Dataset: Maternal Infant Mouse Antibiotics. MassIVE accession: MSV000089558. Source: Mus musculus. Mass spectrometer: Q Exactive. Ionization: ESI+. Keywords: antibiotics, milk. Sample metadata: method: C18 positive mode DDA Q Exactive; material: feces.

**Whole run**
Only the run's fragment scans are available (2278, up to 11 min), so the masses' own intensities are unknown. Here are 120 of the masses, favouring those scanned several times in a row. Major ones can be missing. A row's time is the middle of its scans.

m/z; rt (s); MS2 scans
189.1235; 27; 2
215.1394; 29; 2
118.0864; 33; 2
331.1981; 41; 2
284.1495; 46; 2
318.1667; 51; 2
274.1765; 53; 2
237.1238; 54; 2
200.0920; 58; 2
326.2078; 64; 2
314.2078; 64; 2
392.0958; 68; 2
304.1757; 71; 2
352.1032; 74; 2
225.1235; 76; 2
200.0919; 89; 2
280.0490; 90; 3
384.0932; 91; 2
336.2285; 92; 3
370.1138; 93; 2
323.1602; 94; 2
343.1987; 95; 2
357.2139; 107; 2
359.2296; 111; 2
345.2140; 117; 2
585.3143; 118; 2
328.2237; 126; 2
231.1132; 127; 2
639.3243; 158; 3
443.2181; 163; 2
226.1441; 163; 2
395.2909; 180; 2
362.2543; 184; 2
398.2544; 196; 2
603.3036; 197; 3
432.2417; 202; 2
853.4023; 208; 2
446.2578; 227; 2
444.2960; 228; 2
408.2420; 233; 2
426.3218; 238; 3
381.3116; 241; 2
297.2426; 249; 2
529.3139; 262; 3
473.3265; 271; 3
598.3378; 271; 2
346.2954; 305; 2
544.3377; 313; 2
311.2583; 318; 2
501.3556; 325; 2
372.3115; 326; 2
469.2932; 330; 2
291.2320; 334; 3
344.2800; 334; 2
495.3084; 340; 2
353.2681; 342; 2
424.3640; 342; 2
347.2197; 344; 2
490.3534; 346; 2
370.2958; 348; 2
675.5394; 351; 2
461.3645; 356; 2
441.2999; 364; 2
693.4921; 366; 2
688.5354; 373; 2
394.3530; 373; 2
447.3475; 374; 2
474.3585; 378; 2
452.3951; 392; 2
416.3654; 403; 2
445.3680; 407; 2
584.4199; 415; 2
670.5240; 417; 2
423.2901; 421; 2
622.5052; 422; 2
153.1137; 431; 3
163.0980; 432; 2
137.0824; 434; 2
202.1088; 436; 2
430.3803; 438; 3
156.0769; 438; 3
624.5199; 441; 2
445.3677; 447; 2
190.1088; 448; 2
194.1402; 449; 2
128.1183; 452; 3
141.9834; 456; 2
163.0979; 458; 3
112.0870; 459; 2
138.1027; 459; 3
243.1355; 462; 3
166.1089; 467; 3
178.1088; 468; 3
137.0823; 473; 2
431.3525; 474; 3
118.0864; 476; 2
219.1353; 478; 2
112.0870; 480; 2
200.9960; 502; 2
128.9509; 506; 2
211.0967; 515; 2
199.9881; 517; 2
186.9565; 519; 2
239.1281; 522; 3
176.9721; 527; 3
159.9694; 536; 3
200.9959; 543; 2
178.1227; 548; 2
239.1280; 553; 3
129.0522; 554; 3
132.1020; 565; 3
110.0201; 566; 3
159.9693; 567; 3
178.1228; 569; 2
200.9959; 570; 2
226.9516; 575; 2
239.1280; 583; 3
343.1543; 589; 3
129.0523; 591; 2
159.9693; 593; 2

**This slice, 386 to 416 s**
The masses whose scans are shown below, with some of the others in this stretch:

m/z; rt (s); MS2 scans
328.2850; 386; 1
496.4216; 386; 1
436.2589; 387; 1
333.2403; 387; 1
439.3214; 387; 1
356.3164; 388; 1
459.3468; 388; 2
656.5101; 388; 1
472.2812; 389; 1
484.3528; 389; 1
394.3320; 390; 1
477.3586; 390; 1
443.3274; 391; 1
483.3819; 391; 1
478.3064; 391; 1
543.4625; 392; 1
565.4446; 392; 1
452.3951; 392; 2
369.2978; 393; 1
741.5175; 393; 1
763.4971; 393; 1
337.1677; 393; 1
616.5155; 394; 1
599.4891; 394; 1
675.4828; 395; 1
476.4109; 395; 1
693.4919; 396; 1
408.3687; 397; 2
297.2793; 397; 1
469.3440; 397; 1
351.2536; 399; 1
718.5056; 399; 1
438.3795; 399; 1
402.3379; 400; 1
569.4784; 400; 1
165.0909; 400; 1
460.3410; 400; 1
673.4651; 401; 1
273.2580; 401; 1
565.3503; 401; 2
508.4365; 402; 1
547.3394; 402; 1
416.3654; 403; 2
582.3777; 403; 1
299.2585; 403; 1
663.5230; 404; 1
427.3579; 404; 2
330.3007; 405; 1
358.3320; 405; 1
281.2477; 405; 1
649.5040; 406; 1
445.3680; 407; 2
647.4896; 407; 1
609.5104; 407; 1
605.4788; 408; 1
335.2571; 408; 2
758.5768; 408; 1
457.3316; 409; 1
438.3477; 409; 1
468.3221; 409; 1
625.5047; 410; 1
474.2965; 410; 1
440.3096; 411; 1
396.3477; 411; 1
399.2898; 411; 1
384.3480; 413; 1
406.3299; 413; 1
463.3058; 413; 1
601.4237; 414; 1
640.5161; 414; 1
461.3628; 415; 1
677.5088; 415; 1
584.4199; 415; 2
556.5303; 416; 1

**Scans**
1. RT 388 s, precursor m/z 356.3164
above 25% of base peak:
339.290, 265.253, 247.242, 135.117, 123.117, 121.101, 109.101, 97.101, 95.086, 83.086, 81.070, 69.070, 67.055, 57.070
The ion is C21H42NO3+. Confidence 1.00.
Peak formulas, by exact mass:
- m/z 339.290 C21H39O3+
- m/z 265.253 C18H33O+
- m/z 247.242 C18H31+
- m/z 135.117 C10H15+
- m/z 123.117 C9H15+
- m/z 109.101 C8H13+
- m/z 97.101 C7H13+
- m/z 95.086 C7H11+
- m/z 83.086 C6H11+
- m/z 81.070 C6H9+
- m/z 69.070 C5H9+
- m/z 67.055 C5H7+
- m/z 57.070 C4H9+

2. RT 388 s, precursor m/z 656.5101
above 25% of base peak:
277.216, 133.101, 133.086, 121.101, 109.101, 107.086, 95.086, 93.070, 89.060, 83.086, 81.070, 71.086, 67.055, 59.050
Ion C37H70NO8+, likely [M+NH4]+ of C37H66O8; structure open. Confidence 0.71.
Peak formulas, by exact mass:
- m/z 277.216 C18H29O2+
- m/z 133.101 C10H13+
- m/z 109.101 C8H13+
- m/z 107.086 C8H11+
- m/z 95.086 C7H11+
- m/z 93.070 C7H9+
- m/z 83.086 C6H11+
- m/z 81.070 C6H9+
- m/z 71.086 C5H11+
- m/z 67.055 C5H7+
- m/z 59.050 C3H7O+

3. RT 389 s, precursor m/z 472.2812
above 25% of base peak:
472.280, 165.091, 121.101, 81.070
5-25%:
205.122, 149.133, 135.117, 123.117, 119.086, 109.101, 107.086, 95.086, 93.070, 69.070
Tentative formulas, best first: C26H38N3O5+, score 0.56. The first would be C26H37N3O5 as [M+H]+. Assuming C26H38N3O5+: assigned product ions: 205.122 C13H17O2+, 165.091 C10H13O2+, 149.133 C11H17+, 135.117 C10H15+, 123.117 C9H15+, 119.086 C9H11+, 109.101 C8H13+, 107.086 C8H11+, 95.086 C7H11+, 93.070 C7H9+, 81.070 C6H9+, 69.070 C5H9+. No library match.

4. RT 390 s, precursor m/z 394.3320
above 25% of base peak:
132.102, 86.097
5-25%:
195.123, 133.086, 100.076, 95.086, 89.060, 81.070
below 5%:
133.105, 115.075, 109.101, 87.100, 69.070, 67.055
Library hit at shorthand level: FA 18:2 amide of leucine | C24H43NO3 | [M+H]+. Double-bond position and branching are not determined. Belongs to N-acyl amide.
Peak formulas, by exact mass:
- m/z 132.102 C6H14NO2+
- m/z 109.101 C8H13+
- m/z 95.086 C7H11+
- m/z 86.097 C5H12N+
- m/z 81.070 C6H9+
- m/z 69.070 C5H9+
- m/z 67.055 C5H7+

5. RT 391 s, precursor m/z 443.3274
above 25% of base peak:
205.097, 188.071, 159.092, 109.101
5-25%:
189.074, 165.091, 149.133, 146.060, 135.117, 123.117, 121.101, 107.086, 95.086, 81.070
Likely C16:0 N-Acyl Tryptophan, CCCCCCCCCCCCCCCC(=O)NC(Cc1c[nH]c2ccccc12)C(=O)O or a close isomer (C27H42N2O3, [M+H]+). A better scan would help confirm this. Confidence 0.81.
Peak formulas, by exact mass:
- m/z 205.097 C11H13N2O2+
- m/z 188.071 C11H10NO2+
- m/z 165.091 C10H13O2+
- m/z 159.092 C10H11N2+
- m/z 149.133 C11H17+
- m/z 146.060 C9H8NO+
- m/z 135.117 C10H15+
- m/z 123.117 C9H15+
- m/z 109.101 C8H13+
- m/z 107.086 C8H11+
- m/z 95.086 C7H11+
- m/z 81.070 C6H9+

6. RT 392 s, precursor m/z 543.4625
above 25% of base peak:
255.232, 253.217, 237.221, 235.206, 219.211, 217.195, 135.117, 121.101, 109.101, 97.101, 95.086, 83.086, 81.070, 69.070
Best formula C32H62O6 as [M+H]+; not identified further.
Peak formulas, by exact mass:
- m/z 255.232 C16H31O2+
- m/z 253.217 C16H29O2+
- m/z 237.221 C16H29O+
- m/z 235.206 C16H27O+
- m/z 219.211 C16H27+
- m/z 217.195 C16H25+
- m/z 135.117 C10H15+
- m/z 109.101 C8H13+
- m/z 97.101 C7H13+
- m/z 95.086 C7H11+
- m/z 83.086 C6H11+
- m/z 81.070 C6H9+
- m/z 69.070 C5H9+

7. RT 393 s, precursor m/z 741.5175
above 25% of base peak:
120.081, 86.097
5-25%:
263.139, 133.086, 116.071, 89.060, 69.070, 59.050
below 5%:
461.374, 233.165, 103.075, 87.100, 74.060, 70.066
Ion C42H69N4O7+, likely [M+H]+ of C42H68N4O7; structure open. Confidence 0.92.
Peak formulas, by exact mass:
- m/z 461.374 C28H49N2O3+
- m/z 263.139 C14H19N2O3+
- m/z 233.165 C14H21N2O+
- m/z 120.081 C8H10N+
- m/z 116.071 C5H10NO2+
- m/z 86.097 C5H12N+
- m/z 69.070 C5H9+
- m/z 59.050 C3H7O+

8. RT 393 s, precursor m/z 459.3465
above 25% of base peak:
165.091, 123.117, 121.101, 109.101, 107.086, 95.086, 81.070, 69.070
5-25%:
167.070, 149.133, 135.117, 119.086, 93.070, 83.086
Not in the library, but it fragments like Ergosterol peroxide (CC(C)C(C)C=CC(C)C1CCC2C1(C)CCC1C23C=CC2(CC(O)CCC12C)OO3) offset by +30.0106 = +CH2O. Likely C29H46O4, observed as [M+H]+. The formula is firmer than the structure.
Peak formulas, by exact mass:
- m/z 165.091 C10H13O2+
- m/z 149.133 C11H17+
- m/z 135.117 C10H15+
- m/z 123.117 C9H15+
- m/z 119.086 C9H11+
- m/z 109.101 C8H13+
- m/z 107.086 C8H11+
- m/z 95.086 C7H11+
- m/z 93.070 C7H9+
- m/z 83.086 C6H11+
- m/z 81.070 C6H9+
- m/z 69.070 C5H9+

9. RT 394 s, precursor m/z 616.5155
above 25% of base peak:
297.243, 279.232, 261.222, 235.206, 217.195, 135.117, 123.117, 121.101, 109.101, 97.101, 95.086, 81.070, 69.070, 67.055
The ion is C35H70NO7+. Confidence 1.00. Class: Fatty Acyls.
Peak formulas, by exact mass:
- m/z 297.243 C18H33O3+
- m/z 279.232 C18H31O2+
- m/z 261.222 C18H29O+
- m/z 235.206 C16H27O+
- m/z 217.195 C16H25+
- m/z 135.117 C10H15+
- m/z 123.117 C9H15+
- m/z 109.101 C8H13+
- m/z 97.101 C7H13+
- m/z 95.086 C7H11+
- m/z 81.070 C6H9+
- m/z 69.070 C5H9+
- m/z 67.055 C5H7+

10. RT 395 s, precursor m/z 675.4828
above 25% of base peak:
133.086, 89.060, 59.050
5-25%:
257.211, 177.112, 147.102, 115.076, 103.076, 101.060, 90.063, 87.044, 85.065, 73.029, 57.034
By mass alone: 147.102 C7H15O3+, 133.086 C6H13O3+, 115.076 C6H11O2+, 103.076 C5H11O2+, 101.060 C5H9O2+, 89.060 C4H9O2+, 87.044 C4H7O2+, 85.065 C5H9O+, 73.029 C3H5O2+, 59.050 C3H7O+, 57.034 C3H5O+. Possible markers: 133.086 (polyethylene glycol unit), 89.060 (polyethylene glycol unit). Tentative formulas, best first: C40H67O8+, score 0.42. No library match.

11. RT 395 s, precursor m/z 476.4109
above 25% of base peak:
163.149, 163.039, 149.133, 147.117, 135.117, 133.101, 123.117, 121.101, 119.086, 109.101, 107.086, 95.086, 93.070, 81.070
Ion C30H54NO3+, likely [M+NH4]+ of C30H50O3; structure open. Confidence 0.94. Class: Prenol lipids.
Peak formulas, by exact mass:
- m/z 163.149 C12H19+
- m/z 163.039 C9H7O3+
- m/z 149.133 C11H17+
- m/z 147.117 C11H15+
- m/z 135.117 C10H15+
- m/z 133.101 C10H13+
- m/z 123.117 C9H15+
- m/z 119.086 C9H11+
- m/z 109.101 C8H13+
- m/z 107.086 C8H11+
- m/z 95.086 C7H11+
- m/z 93.070 C7H9+
- m/z 81.070 C6H9+

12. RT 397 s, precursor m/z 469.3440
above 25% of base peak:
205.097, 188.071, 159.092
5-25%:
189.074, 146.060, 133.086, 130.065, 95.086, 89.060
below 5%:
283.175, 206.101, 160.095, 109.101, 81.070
Ion C29H45N2O3+, likely [M+H]+ of C29H44N2O3; structure open. Confidence 0.96. Class: Carboxylic acids and derivatives.
Peak formulas, by exact mass:
- m/z 205.097 C11H13N2O2+
- m/z 188.071 C11H10NO2+
- m/z 159.092 C10H11N2+
- m/z 146.060 C9H8NO+
- m/z 130.065 C9H8N+
- m/z 95.086 C7H11+

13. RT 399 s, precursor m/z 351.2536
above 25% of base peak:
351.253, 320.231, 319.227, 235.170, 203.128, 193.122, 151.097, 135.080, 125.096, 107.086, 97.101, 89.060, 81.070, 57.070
Ion C21H35O4+, likely [M+H]+ of C21H34O4; structure open. A better scan would help confirm this. Confidence 0.77.
Peak formulas, by exact mass:
- m/z 351.253 precursor
- m/z 319.227 C20H31O3+
- m/z 235.170 C15H23O2+
- m/z 203.128 C10H19O4+
- m/z 193.122 C12H17O2+
- m/z 151.097 C6H15O4+
- m/z 135.080 C9H11O+
- m/z 125.096 C8H13O+
- m/z 107.086 C8H11+
- m/z 97.101 C7H13+
- m/z 81.070 C6H9+
- m/z 57.070 C4H9+

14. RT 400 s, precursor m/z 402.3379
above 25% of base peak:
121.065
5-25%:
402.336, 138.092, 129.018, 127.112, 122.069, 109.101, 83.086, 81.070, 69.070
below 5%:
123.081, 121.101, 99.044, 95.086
Ion C26H44NO2+, likely [M+H]+ of C26H43NO2; structure open. Confidence 0.88. Class: Phenols.
Peak formulas, by exact mass:
- m/z 402.336 precursor
- m/z 138.092 C8H12NO+
- m/z 127.112 C8H15O+
- m/z 121.065 C8H9O+
- m/z 109.101 C8H13+
- m/z 95.086 C7H11+
- m/z 83.086 C6H11+
- m/z 81.070 C6H9+
- m/z 69.070 C5H9+

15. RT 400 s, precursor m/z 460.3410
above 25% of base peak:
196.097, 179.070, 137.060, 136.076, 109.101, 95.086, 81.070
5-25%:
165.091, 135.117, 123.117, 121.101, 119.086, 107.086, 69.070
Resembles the [M+H]+ spectrum of FA 18:1 amide of tyrosine (m/z 446.3265); the precursor differs by +CH2. So [M+H]+ of C28H45NO4. Treat the relationship as a lead only.
Peak formulas, by exact mass:
- m/z 196.097 C10H14NO3+
- m/z 179.070 C10H11O3+
- m/z 165.091 C10H13O2+
- m/z 137.060 C8H9O2+
- m/z 136.076 C8H10NO+
- m/z 135.117 C10H15+
- m/z 123.117 C9H15+
- m/z 119.086 C9H11+
- m/z 109.101 C8H13+
- m/z 107.086 C8H11+
- m/z 95.086 C7H11+
- m/z 81.070 C6H9+
- m/z 69.070 C5H9+

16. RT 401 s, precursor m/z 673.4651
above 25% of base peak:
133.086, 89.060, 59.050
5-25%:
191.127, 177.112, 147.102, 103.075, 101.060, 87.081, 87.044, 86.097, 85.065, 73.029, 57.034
By mass alone: 147.102 C7H15O3+, 133.086 C6H13O3+, 103.075 C5H11O2+, 101.060 C5H9O2+, 89.060 C4H9O2+, 87.081 C5H11O+, 87.044 C4H7O2+, 86.097 C5H12N+, 85.065 C5H9O+, 73.029 C3H5O2+, 59.050 C3H7O+, 57.034 C3H5O+. Possible markers: 133.086 (polyethylene glycol unit), 89.060 (polyethylene glycol unit), 86.097 (leucine or isoleucine immonium). Tentative formulas, best first: C35H65N2O10+, score 0.15. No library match.

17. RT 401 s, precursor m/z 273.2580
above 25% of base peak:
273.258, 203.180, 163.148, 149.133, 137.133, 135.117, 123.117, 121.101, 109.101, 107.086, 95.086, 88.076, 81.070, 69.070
The ion is C20H33+. Confidence 1.00.
Peak formulas, by exact mass:
- m/z 273.258 precursor
- m/z 203.180 C15H23+
- m/z 163.148 C12H19+
- m/z 149.133 C11H17+
- m/z 137.133 C10H17+
- m/z 135.117 C10H15+
- m/z 123.117 C9H15+
- m/z 109.101 C8H13+
- m/z 107.086 C8H11+
- m/z 95.086 C7H11+
- m/z 81.070 C6H9+
- m/z 69.070 C5H9+

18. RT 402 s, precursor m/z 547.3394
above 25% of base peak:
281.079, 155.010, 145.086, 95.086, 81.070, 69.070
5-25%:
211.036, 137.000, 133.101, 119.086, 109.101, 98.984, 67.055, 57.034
Ion C28H52O8P+, likely [M+H]+ of C28H51O8P; structure open. Confidence 0.81. Class: Glycerophospholipids.
Peak formulas, by exact mass:
- m/z 281.079 C10H18O7P+
- m/z 211.036 C6H12O6P+
- m/z 155.010 C3H8O5P+
- m/z 145.086 C7H13O3+
- m/z 137.000 C3H6O4P+
- m/z 133.101 C10H13+
- m/z 119.086 C9H11+
- m/z 109.101 C8H13+
- m/z 98.984 H4O4P+
- m/z 95.086 C7H11+
- m/z 81.070 C6H9+
- m/z 69.070 C5H9+
- m/z 67.055 C5H7+
- m/z 57.034 C3H5O+

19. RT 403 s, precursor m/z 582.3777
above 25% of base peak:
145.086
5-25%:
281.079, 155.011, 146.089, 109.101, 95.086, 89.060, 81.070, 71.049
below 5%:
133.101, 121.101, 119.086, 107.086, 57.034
Tentative composition C28H57NO9P+. Confidence 0.66. Class: Glycerophospholipids.
Peak formulas, by exact mass:
- m/z 281.079 C10H18O7P+
- m/z 155.011 C3H8O5P+
- m/z 145.086 C7H13O3+
- m/z 119.086 C9H11+
- m/z 109.101 C8H13+
- m/z 95.086 C7H11+
- m/z 89.060 C4H9O2+
- m/z 81.070 C6H9+
- m/z 71.049 C4H7O+

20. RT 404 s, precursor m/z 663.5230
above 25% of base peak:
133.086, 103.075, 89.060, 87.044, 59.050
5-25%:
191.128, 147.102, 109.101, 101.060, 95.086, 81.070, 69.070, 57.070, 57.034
By mass alone: 147.102 C7H15O3+, 133.086 C6H13O3+, 109.101 C8H13+, 103.075 C5H11O2+, 101.060 C5H9O2+, 95.086 C7H11+, 89.060 C4H9O2+, 87.044 C4H7O2+, 81.070 C6H9+, 69.070 C5H9+, 59.050 C3H7O+, 57.070 C4H9+, 57.034 C3H5O+. Possible markers: 133.086 (polyethylene glycol unit), 89.060 (polyethylene glycol unit). Formula: undetermined. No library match.

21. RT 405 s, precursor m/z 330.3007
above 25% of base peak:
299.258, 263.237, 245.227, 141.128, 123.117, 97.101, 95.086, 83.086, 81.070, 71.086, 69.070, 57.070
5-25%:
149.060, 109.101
The ion is C19H40NO3+. Confidence 1.00.
Peak formulas, by exact mass:
- m/z 299.258 C18H35O3+
- m/z 263.237 C18H31O+
- m/z 245.227 C18H29+
- m/z 141.128 C9H17O+
- m/z 123.117 C9H15+
- m/z 109.101 C8H13+
- m/z 97.101 C7H13+
- m/z 95.086 C7H11+
- m/z 83.086 C6H11+
- m/z 81.070 C6H9+
- m/z 71.086 C5H11+
- m/z 69.070 C5H9+
- m/z 57.070 C4H9+

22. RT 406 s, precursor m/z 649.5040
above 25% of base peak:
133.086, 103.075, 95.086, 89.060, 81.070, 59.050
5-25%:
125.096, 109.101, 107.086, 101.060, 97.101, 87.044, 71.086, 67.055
Tentative composition C37H70NaO7+. This ion alone may not settle the call. Confidence 0.55.
Peak formulas, by exact mass:
- m/z 125.096 C8H13O+
- m/z 109.101 C8H13+
- m/z 107.086 C8H11+
- m/z 103.075 C5H11O2+
- m/z 101.060 C5H9O2+
- m/z 97.101 C7H13+
- m/z 95.086 C7H11+
- m/z 87.044 C4H7O2+
- m/z 81.070 C6H9+
- m/z 71.086 C5H11+
- m/z 67.055 C5H7+
- m/z 59.050 C3H7O+

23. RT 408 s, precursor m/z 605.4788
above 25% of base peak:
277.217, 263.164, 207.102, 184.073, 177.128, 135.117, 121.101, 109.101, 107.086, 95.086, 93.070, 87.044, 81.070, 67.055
By mass alone: 135.117 C10H15+, 109.101 C8H13+, 107.086 C8H11+, 95.086 C7H11+, 93.070 C7H9+, 87.044 C4H7O2+, 81.070 C6H9+, 67.055 C5H7+. Formula: undetermined. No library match.

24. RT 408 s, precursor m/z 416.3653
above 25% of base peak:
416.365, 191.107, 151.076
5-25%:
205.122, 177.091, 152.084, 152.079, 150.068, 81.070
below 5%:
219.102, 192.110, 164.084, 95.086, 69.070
By mass alone: 151.076 C9H11O2+, 81.070 C6H9+. Formula: undetermined. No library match.

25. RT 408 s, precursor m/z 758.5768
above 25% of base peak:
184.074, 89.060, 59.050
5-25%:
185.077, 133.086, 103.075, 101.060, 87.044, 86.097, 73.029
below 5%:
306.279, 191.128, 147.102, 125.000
By mass alone: 133.086 C6H13O3+, 103.075 C5H11O2+, 101.060 C5H9O2+, 89.060 C4H9O2+, 87.044 C4H7O2+, 86.097 C5H12N+, 73.029 C3H5O2+, 59.050 C3H7O+. Possible markers: 89.060 (polyethylene glycol unit). Formula: undetermined. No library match.

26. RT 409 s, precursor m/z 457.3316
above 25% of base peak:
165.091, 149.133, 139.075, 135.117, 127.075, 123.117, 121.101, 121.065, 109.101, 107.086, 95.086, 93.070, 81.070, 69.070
The ion is C29H45O4+. Confidence 0.99.
Peak formulas, by exact mass:
- m/z 165.091 C10H13O2+
- m/z 149.133 C11H17+
- m/z 139.075 C8H11O2+
- m/z 135.117 C10H15+
- m/z 127.075 C7H11O2+
- m/z 123.117 C9H15+
- m/z 121.065 C8H9O+
- m/z 109.101 C8H13+
- m/z 107.086 C8H11+
- m/z 95.086 C7H11+
- m/z 93.070 C7H9+
- m/z 81.070 C6H9+
- m/z 69.070 C5H9+

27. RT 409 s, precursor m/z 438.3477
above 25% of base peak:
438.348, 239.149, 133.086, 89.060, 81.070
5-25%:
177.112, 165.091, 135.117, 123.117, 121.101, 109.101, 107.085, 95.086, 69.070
By mass alone: 135.117 C10H15+, 133.086 C6H13O3+, 123.117 C9H15+, 109.101 C8H13+, 107.085 C8H11+, 95.086 C7H11+, 89.060 C4H9O2+, 81.070 C6H9+, 69.070 C5H9+. Possible markers: 133.086 (polyethylene glycol unit), 89.060 (polyethylene glycol unit). Formula: undetermined. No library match.

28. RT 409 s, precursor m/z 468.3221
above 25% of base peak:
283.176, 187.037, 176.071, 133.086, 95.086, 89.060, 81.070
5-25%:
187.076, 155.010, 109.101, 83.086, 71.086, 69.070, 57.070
By mass alone: 133.086 C6H13O3+, 109.101 C8H13+, 95.086 C7H11+, 89.060 C4H9O2+, 83.086 C6H11+, 81.070 C6H9+, 71.086 C5H11+, 69.070 C5H9+, 57.070 C4H9+. Possible markers: 133.086 (polyethylene glycol unit), 89.060 (polyethylene glycol unit). Formula: undetermined. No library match.

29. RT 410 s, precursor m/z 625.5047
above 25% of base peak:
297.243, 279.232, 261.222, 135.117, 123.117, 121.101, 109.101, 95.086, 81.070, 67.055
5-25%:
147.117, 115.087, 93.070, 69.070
Tentative composition C37H69O7+. This ion alone may not settle the call. Confidence 0.50.
Peak formulas, by exact mass:
- m/z 297.243 C18H33O3+
- m/z 279.232 C18H31O2+
- m/z 261.222 C18H29O+
- m/z 147.117 C11H15+
- m/z 135.117 C10H15+
- m/z 123.117 C9H15+
- m/z 109.101 C8H13+
- m/z 95.086 C7H11+
- m/z 93.070 C7H9+
- m/z 81.070 C6H9+
- m/z 69.070 C5H9+
- m/z 67.055 C5H7+

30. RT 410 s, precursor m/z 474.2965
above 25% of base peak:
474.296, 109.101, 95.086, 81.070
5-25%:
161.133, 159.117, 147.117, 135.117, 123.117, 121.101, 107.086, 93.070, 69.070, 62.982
By mass alone: 161.133 C12H17+, 159.117 C12H15+, 147.117 C11H15+, 135.117 C10H15+, 123.117 C9H15+, 109.101 C8H13+, 107.086 C8H11+, 95.086 C7H11+, 93.070 C7H9+, 81.070 C6H9+, 69.070 C5H9+. Tentative formulas, best first: C26H40N3O5+, score 0.43. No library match.

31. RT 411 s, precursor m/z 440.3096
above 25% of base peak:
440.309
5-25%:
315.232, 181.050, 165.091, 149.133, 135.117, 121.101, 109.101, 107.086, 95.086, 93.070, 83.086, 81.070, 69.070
By mass alone: 149.133 C11H17+, 135.117 C10H15+, 109.101 C8H13+, 107.086 C8H11+, 95.086 C7H11+, 93.070 C7H9+, 83.086 C6H11+, 81.070 C6H9+, 69.070 C5H9+. Formula: undetermined. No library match.

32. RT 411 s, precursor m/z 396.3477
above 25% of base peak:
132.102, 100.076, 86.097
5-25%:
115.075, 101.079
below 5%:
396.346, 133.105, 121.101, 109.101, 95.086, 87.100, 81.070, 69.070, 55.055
Tentatively the lipid FA 18:1 amide of leucine (C24H45NO3, [M+H]+). Confidence 0.67.
Peak formulas, by exact mass:
- m/z 396.346 precursor
- m/z 132.102 C6H14NO2+
- m/z 115.075 C6H11O2+
- m/z 100.076 C5H10NO+
- m/z 95.086 C7H11+
- m/z 86.097 C5H12N+
- m/z 81.070 C6H9+
- m/z 69.070 C5H9+

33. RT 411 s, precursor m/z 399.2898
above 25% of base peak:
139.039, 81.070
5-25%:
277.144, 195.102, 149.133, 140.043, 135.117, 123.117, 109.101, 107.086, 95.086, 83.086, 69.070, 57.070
Ion C26H39O3+, likely [M+H]+ of C26H38O3; structure open. Confidence 0.83. Class: Prenol lipids.
Possible structures for C26H38O3 [M+H]+ (probability):
- CC(C)=CCCC(C)=CCCC(C)=CCCC(C)=CCc1c(O)cc(C)oc1=O (0.18)
- CC(C)=CCCC(C)=CCCC(C)=CCCC1(C)CCc2ccc(O)c(O)c2O1 (0.17)
- something else (0.65)
Peak formulas, by exact mass:
- m/z 195.102 C11H15O3+
- m/z 149.133 C11H17+
- m/z 139.039 C7H7O3+
- m/z 135.117 C10H15+
- m/z 123.117 C9H15+
- m/z 109.101 C8H13+
- m/z 107.086 C8H11+
- m/z 95.086 C7H11+
- m/z 83.086 C6H11+
- m/z 81.070 C6H9+
- m/z 69.070 C5H9+
- m/z 57.070 C4H9+

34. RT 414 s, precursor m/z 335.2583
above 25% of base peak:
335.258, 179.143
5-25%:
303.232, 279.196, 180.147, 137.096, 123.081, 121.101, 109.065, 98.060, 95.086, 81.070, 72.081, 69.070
The ion is C21H35O3+. A better scan would help confirm this. Confidence 0.96.
Peak formulas, by exact mass:
- m/z 335.258 precursor
- m/z 303.232 C20H31O2+
- m/z 279.196 C17H27O3+
- m/z 179.143 C12H19O+
- m/z 137.096 C9H13O+
- m/z 123.081 C8H11O+
- m/z 109.065 C7H9O+
- m/z 95.086 C7H11+
- m/z 81.070 C6H9+
- m/z 69.070 C5H9+

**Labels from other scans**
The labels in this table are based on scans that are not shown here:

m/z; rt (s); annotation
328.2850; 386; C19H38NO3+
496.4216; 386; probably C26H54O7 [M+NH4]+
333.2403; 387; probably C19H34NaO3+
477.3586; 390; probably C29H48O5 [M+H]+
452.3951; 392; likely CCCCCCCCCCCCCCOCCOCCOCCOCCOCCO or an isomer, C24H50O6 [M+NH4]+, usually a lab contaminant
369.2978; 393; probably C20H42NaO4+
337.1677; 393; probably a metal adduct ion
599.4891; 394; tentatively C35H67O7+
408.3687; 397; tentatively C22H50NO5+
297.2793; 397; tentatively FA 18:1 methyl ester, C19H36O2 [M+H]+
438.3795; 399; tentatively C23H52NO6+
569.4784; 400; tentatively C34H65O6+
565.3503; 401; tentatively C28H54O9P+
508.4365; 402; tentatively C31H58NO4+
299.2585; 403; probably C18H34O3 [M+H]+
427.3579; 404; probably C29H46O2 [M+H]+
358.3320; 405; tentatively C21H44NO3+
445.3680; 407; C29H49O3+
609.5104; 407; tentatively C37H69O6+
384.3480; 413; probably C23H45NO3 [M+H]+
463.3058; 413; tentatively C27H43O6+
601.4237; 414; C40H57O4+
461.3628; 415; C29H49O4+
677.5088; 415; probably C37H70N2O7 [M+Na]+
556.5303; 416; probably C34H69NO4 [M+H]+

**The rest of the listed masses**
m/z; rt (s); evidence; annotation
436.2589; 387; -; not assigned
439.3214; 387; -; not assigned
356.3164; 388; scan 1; C21H42NO3+
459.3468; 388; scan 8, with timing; probably [M+H-H2O]+ of the molecule that gives 477.3586 (C29H48O5)
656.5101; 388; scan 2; probably C37H66O8 [M+NH4]+
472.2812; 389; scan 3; not assigned
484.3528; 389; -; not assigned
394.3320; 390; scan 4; putatively FA 18:2 amide of leucine, C24H43NO3 [M+H]+
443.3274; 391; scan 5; likely C16:0 N-Acyl Tryptophan or an isomer, C27H42N2O3 [M+H]+
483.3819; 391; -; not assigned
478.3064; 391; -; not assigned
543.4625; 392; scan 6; probably C32H62O6 [M+H]+
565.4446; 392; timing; probably [M+Na]+ of the molecule that gives 543.4625 (C32H62O6)
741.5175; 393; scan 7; probably C42H68N4O7 [M+H]+
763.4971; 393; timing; probably [M+Na]+ of the molecule that gives 741.5175 (C42H68N4O7)
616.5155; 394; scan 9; C35H70NO7+
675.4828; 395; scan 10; not assigned
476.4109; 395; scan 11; probably C30H50O3 [M+NH4]+
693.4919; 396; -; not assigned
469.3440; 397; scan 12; probably C29H44N2O3 [M+H]+
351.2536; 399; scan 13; probably C21H34O4 [M+H]+
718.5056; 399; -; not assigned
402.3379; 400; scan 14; probably C26H43NO2 [M+H]+
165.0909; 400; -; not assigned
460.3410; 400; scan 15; probably C28H45NO4 [M+H]+
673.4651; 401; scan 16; not assigned
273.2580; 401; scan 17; C20H33+
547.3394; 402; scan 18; probably C28H51O8P [M+H]+
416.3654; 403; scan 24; not assigned
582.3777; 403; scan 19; tentatively C28H57NO9P+
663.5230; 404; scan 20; not assigned
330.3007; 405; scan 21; C19H40NO3+
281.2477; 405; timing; probably [M+H-H2O]+ of the molecule that gives 299.2585 (C18H34O3)
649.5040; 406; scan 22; tentatively C37H70NaO7+
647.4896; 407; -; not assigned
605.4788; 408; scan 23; not assigned
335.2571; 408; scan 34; probably C21H35O3+
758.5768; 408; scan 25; not assigned
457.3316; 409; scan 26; C29H45O4+
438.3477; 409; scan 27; not assigned
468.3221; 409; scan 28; not assigned
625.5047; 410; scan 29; tentatively C37H69O7+
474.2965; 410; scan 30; not assigned
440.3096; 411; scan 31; not assigned
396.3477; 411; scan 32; tentatively FA 18:1 amide of leucine, C24H45NO3 [M+H]+
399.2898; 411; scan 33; probably C26H38O3 [M+H]+
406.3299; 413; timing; probably [M+Na]+ of the molecule that gives 384.3480 (C23H45NO3)
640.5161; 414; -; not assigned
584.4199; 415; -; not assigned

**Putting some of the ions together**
- At 390 s, 2 masses probably come from one molecule, C29H48O5: 477.3586 [M+H]+ and 459.3468 [M+H-H2O]+.
- At 392 s, 2 masses probably come from one molecule, C32H62O6: 543.4625 [M+H]+ and 565.4446 [M+Na]+.
- At 393 s, 2 masses probably come from one molecule, C42H68N4O7: 741.5175 [M+H]+ and 763.4971 [M+Na]+.
- At 403 s, 2 masses probably come from one molecule, C18H34O3: 299.2585 [M+H]+ and 281.2477 [M+H-H2O]+.
- At 413 s, 2 masses probably come from one molecule, C23H45NO3: 384.3480 [M+H]+ and 406.3299 [M+Na]+.